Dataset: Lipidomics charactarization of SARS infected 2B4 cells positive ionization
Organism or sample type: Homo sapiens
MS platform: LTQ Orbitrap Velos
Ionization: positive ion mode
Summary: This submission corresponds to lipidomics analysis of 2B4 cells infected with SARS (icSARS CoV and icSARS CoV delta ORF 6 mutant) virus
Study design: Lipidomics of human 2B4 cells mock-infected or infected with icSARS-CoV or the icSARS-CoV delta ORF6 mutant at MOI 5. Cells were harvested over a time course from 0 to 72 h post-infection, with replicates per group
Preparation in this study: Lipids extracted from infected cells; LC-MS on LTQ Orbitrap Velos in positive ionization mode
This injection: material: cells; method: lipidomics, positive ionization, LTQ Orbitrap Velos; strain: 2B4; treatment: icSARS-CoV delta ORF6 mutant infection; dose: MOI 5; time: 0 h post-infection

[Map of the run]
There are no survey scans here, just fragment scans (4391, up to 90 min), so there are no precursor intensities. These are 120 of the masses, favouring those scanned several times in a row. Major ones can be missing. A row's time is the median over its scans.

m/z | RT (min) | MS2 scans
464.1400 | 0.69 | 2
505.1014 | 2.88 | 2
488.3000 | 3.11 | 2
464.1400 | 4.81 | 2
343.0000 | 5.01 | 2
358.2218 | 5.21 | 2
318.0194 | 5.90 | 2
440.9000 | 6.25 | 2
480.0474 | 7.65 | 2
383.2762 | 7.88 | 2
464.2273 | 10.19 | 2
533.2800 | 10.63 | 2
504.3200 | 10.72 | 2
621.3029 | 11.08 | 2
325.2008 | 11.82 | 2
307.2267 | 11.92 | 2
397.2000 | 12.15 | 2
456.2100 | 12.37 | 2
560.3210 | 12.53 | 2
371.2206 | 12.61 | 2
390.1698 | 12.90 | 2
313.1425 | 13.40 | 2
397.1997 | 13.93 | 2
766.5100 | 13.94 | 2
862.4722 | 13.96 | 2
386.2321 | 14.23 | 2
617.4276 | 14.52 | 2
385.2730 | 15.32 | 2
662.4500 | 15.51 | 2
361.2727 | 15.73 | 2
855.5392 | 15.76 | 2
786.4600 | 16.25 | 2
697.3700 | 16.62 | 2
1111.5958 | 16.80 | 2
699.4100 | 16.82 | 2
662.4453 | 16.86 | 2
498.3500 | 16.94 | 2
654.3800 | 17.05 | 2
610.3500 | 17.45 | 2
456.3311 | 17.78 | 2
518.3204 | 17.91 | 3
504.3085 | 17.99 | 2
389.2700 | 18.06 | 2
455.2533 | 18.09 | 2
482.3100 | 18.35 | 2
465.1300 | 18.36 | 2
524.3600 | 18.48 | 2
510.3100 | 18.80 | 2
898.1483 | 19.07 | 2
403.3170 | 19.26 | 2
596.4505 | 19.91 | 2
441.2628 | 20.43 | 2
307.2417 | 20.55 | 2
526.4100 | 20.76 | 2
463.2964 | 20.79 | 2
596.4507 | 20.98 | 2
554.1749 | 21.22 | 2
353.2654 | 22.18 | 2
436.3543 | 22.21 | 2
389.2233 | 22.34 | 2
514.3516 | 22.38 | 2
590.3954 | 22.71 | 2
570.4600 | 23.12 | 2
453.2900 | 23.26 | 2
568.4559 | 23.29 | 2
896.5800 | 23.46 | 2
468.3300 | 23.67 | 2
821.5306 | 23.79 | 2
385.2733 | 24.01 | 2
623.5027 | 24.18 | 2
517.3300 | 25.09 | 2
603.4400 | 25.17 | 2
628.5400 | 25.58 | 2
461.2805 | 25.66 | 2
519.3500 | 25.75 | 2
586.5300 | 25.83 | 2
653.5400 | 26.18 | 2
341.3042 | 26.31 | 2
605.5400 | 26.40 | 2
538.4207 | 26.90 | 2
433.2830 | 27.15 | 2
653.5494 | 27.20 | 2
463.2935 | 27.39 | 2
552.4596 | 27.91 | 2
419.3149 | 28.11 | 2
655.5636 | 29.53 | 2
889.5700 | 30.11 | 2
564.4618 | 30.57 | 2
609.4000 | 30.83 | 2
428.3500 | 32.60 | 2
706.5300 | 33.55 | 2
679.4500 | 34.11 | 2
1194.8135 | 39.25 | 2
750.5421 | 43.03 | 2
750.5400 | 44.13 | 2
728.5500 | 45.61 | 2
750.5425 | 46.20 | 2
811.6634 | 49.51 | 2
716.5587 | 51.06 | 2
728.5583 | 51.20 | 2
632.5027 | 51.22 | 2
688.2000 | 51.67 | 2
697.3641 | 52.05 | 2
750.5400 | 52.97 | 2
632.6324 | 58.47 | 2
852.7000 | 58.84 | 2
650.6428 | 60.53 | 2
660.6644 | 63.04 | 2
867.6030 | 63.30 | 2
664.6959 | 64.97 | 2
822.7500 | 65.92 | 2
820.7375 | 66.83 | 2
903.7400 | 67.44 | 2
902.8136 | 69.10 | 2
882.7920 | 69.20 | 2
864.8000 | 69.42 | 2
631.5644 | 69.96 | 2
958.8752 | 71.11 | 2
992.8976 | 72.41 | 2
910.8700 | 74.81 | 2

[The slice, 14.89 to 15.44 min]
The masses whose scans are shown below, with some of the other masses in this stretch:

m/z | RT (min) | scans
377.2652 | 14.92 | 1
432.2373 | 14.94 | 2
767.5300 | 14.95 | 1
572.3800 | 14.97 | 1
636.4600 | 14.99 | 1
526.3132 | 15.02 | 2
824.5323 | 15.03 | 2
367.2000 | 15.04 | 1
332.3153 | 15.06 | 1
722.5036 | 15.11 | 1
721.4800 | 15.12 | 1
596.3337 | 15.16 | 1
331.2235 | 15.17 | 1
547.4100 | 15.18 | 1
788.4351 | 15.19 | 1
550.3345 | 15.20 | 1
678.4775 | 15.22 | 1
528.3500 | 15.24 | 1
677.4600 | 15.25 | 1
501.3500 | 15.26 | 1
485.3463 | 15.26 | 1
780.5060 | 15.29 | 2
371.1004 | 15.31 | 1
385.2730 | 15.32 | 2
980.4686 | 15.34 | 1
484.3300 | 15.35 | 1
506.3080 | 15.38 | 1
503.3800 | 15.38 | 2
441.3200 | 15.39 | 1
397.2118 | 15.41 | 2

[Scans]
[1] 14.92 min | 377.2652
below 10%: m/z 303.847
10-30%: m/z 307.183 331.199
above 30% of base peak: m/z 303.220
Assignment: Ion formula probably C21H38NaO4+. A better scan would help confirm this. Some main peaks are unassigned, so the spectrum may be mixed.

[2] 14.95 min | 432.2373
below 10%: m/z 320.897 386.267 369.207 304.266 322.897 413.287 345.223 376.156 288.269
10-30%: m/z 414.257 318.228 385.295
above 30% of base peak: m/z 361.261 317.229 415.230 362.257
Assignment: Ion formula probably C24H34NO6+. A better scan would help confirm this. Some main peaks are unassigned, so the spectrum may be mixed.

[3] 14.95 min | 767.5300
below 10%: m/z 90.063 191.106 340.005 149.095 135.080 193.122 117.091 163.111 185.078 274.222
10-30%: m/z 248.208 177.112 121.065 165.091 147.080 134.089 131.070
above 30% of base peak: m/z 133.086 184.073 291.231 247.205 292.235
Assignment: Small ions: 135.080 C9H11O+, 121.065 C8H9O+.

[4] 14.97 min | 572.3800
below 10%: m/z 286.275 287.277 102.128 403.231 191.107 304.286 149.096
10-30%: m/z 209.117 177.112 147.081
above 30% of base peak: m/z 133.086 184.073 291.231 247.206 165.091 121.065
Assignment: Small ions: 133.086 C6H13O3+, 121.065 C8H9O+, 102.128 C6H16N+.

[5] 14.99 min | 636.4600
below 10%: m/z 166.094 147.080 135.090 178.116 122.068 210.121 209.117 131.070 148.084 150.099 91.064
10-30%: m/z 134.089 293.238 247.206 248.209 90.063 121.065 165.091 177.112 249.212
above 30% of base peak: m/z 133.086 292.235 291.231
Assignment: Small ions: 133.086 C6H13O3+, 121.065 C8H9O+.

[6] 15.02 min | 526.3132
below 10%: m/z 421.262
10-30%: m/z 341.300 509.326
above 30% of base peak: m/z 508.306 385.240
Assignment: The ion is C24H49NO9P+. A better scan would help confirm this.

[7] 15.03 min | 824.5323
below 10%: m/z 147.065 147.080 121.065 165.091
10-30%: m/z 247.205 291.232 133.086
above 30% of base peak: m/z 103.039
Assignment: Tentatively CCCCCCCCCc1ccc(OCCOCCOCCOCCOCCOCCOCCOCCOCCOCCOCCOCCOCC(=O)O)cc1 (C41H74O15, [M+NH4]+).
Assigned peaks: 103.039: C4H7O3+; 121.065: C8H9O+; 133.086: C6H13O3+; 147.065: C6H11O4+; 147.080: C10H11O+; 165.091: C10H13O2+; 247.205: C17H27O+; 291.232: C19H31O2+
Chance of each structure for C41H74O15 [M+NH4]+: CCCCCCCCCc1ccc(OCCOCCOCCOCCOCCOCCOCCOCCOCCOCCOCCOCCOCC(=O)O)cc1, p=0.67; CCC(C)CCC(CC)c1ccc(OCCOCCOCCOCCOCCOCCOCCOCCOCCOCCOCCOCCOCC(=O)O)cc1, p=0.07; something else, p=0.26

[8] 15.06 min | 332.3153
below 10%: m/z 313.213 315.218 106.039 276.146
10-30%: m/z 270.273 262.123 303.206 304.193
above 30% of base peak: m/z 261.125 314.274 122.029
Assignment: The ion is C19H42NO3+. A better scan would help confirm this. Some main peaks are unassigned, so the spectrum may be mixed.

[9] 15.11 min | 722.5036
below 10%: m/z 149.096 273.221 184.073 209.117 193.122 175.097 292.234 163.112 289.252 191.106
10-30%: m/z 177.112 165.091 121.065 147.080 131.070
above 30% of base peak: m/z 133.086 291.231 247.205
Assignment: Tentatively CCCCCCCCCc1ccc(OCCOCCOCCOCCOCCOCCOCCOCCOCCOCCOCCO)cc1 or a related isomer (C37H68O12, [M+NH4]+).
Assigned peaks: 121.065: C8H9O+; 131.070: C6H11O3+; 133.086: C6H13O3+; 147.080: C10H11O+; 149.096: C10H13O+; 163.112: C11H15O+; 165.091: C10H13O2+; 175.097: C8H15O4+; 177.112: C8H17O4+; 191.106: C12H15O2+; 193.122: C12H17O2+; 209.117: C12H17O3+; 247.205: C17H27O+; 273.221: C19H29O+; 289.252: C20H33O+; 291.231: C19H31O2+
Chance of each structure for C37H68O12 [M+NH4]+: CCCCCCCCCc1ccc(OCCOCCOCCOCCOCCOCCOCCOCCOCCOCCOCCO)cc1, p=0.39; CCCCCCC(C)(C)c1ccc(OCCOCCOCCOCCOCCOCCOCCOCCOCCOCCOCCO)cc1, p=0.05; CCC(C)CCC(CC)c1ccc(OCCOCCOCCOCCOCCOCCOCCOCCOCCOCCOCCO)cc1, p=0.05; CCCCCC(C)(CC)c1ccc(OCCOCCOCCOCCOCCOCCOCCOCCOCCOCCOCCO)cc1, p=0.04; something else, p=0.47

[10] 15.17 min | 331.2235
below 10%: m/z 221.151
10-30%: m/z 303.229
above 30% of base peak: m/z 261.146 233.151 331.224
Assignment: Neutral losses: CO to 303.229. Formula candidates: C19H32NaO3+ 0.44.

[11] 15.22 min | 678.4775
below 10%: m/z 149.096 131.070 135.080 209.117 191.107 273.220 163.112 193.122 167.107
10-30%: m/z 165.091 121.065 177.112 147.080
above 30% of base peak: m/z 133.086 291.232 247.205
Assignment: Tentatively CCCCCCCCCc1ccc(OCCOCCOCCOCCOCCOCCOCCOCCOCCOCCO)cc1 or a related isomer (C35H64O11, [M+NH4]+). Likely class: Phenol ethers.
Assigned peaks: 121.065: C8H9O+; 131.070: C6H11O3+; 133.086: C6H13O3+; 135.080: C9H11O+; 147.080: C10H11O+; 149.096: C10H13O+; 163.112: C11H15O+; 165.091: C10H13O2+; 167.107: C10H15O2+; 177.112: C8H17O4+; 191.107: C12H15O2+; 193.122: C12H17O2+; 209.117: C12H17O3+; 247.205: C17H27O+; 273.220: C19H29O+; 291.232: C19H31O2+
Chance of each structure for C35H64O11 [M+NH4]+: CCCCCCCCCc1ccc(OCCOCCOCCOCCOCCOCCOCCOCCOCCOCCO)cc1, p=0.34; CC(C)CC(C)CC(C)c1ccc(OCCOCCOCCOCCOCCOCCOCCOCCOCCOCCO)cc1, p=0.06; CCC(C)CCC(CC)c1ccc(OCCOCCOCCOCCOCCOCCOCCOCCOCCOCCO)cc1, p=0.06; CCCCCCC(C)(C)c1ccc(OCCOCCOCCOCCOCCOCCOCCOCCOCCOCCO)cc1, p=0.04; CC(C)CCCCCCc1ccc(OCCOCCOCCOCCOCCOCCOCCOCCOCCOCCO)cc1, p=0.03; something else, p=0.47

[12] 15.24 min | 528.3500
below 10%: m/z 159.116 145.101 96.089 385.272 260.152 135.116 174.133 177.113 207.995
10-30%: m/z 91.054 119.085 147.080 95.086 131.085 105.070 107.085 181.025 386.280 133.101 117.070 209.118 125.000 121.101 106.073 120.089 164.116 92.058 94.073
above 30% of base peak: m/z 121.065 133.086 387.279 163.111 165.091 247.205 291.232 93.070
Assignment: Small ions: 159.116 C12H15+, 145.101 C11H13+, 135.116 C10H15+, 133.101 C10H13+, 131.085 C10H11+, 121.101 C9H13+, 121.065 C8H9O+, 119.085 C9H11+, 117.070 C9H9+, 107.085 C8H11+, 105.070 C8H9+, 95.086 C7H11+, 93.070 C7H9+, 91.054 C7H7+. Formula candidates: C32H50NO3S+ 0.19.

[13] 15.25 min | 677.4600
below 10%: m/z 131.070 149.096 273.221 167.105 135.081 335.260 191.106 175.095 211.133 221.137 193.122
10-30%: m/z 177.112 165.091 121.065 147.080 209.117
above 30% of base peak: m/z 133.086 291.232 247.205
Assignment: Formula candidates: C39H65O9+ 0.73. Top candidate: [M+H]+ of C39H64O9. Assuming C39H65O9+: fragment formulas: 291.232 C19H31O2+, 273.221 C19H29O+, 247.205 C17H27O+, 211.133 C12H19O3+, 209.117 C12H17O3+, 193.122 C12H17O2+, 191.106 C12H15O2+, 175.095 C8H15O4+, 165.091 C10H13O2+, 149.096 C10H13O+, 147.080 C10H11O+, 135.081 C9H11O+, 131.070 C6H11O3+, 121.065 C8H9O+.

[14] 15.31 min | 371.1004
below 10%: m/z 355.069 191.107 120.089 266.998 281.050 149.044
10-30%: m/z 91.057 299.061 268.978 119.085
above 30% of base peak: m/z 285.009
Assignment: Reads as siloxane background ion. A better scan would help confirm this.

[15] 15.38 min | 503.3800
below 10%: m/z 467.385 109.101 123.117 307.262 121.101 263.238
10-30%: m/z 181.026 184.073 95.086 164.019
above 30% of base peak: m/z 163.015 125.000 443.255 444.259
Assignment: Small ions: 123.117 C9H15+, 121.101 C9H13+, 109.101 C8H13+, 95.086 C7H11+.

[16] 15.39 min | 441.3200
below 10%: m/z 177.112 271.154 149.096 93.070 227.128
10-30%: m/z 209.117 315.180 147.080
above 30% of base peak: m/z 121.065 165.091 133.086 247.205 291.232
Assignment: C25H45O6+; most likely C25H44O6 as [M+H]+. No structure assigned.
Assigned peaks: 93.070: C7H9+; 121.065: C8H9O+; 147.080: C10H11O+; 149.096: C10H13O+; 165.091: C10H13O2+; 209.117: C12H17O3+; 227.128: C12H19O4+; 247.205: C17H27O+ (C8H18O5 lost); 271.154: C14H23O5+ (C11H22O lost); 291.232: C19H31O2+ (C6H14O4 lost); 315.180: C16H27O6+ (C9H18 lost)
Chance of each structure for C25H44O6 [M+H]+: CCCCCCC(C)(C)c1ccc(OCCOCCOCCOCCOCCO)cc1, p=0.23; CCCCCCCCCc1ccc(OCCOCCOCCOCCOCCO)cc1, p=0.22; something else, p=0.55

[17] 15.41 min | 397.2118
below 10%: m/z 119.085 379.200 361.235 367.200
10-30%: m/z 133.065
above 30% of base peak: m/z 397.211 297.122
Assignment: Ion formula probably C23H29N2O4+.
Assigned peaks: 119.085: C9H11+; 133.065: C9H9O+; 297.122: C17H17N2O3+ (C6H12O lost); 367.200: C22H27N2O3+ (CH2O lost); 379.200: C23H27N2O3+ (H2O lost); 397.211: precursor

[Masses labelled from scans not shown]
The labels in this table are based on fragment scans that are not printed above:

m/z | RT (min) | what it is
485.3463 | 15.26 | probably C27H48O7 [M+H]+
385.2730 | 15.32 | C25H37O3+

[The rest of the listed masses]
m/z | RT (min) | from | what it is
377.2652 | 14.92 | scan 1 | tentatively C21H38NaO4+ (the spectrum may be mixed)
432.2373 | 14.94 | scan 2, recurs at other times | tentatively C24H34NO6+ (the spectrum may be mixed) (perhaps background, or a peak's tail)
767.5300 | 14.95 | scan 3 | unknown
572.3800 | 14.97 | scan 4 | unknown
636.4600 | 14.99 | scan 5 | unknown
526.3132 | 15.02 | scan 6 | probably C24H49NO9P+
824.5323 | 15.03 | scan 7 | tentatively CCCCCCCCCc1ccc(OCCOCCOCCOCCOCCOCCOCCOCCOCCOCCOCCOCCOCC(=O)O)cc1, C41H74O15 [M+NH4]+, usually a lab contaminant
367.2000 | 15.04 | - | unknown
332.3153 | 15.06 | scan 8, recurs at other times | probably C19H42NO3+ (the spectrum may be mixed) (perhaps background, or a peak's tail)
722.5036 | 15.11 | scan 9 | tentatively CCCCCCCCCc1ccc(OCCOCCOCCOCCOCCOCCOCCOCCOCCOCCOCCO)cc1 or an isomer, C37H68O12 [M+NH4]+, usually a lab contaminant
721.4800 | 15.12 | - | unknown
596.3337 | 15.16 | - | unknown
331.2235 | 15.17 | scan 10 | unknown
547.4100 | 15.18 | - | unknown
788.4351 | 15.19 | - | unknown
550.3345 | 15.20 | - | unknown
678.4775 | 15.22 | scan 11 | tentatively CCCCCCCCCc1ccc(OCCOCCOCCOCCOCCOCCOCCOCCOCCOCCO)cc1 or an isomer, C35H64O11 [M+NH4]+, usually a lab contaminant
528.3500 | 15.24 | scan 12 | unknown
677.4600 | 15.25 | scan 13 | unknown
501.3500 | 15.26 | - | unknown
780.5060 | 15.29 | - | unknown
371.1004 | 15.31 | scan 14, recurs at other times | probably a siloxane background ion (perhaps background, or a peak's tail)
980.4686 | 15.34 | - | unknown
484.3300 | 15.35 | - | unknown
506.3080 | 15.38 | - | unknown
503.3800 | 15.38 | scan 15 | unknown
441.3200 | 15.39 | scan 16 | probably C25H44O6 [M+H]+
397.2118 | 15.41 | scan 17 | tentatively C23H29N2O4+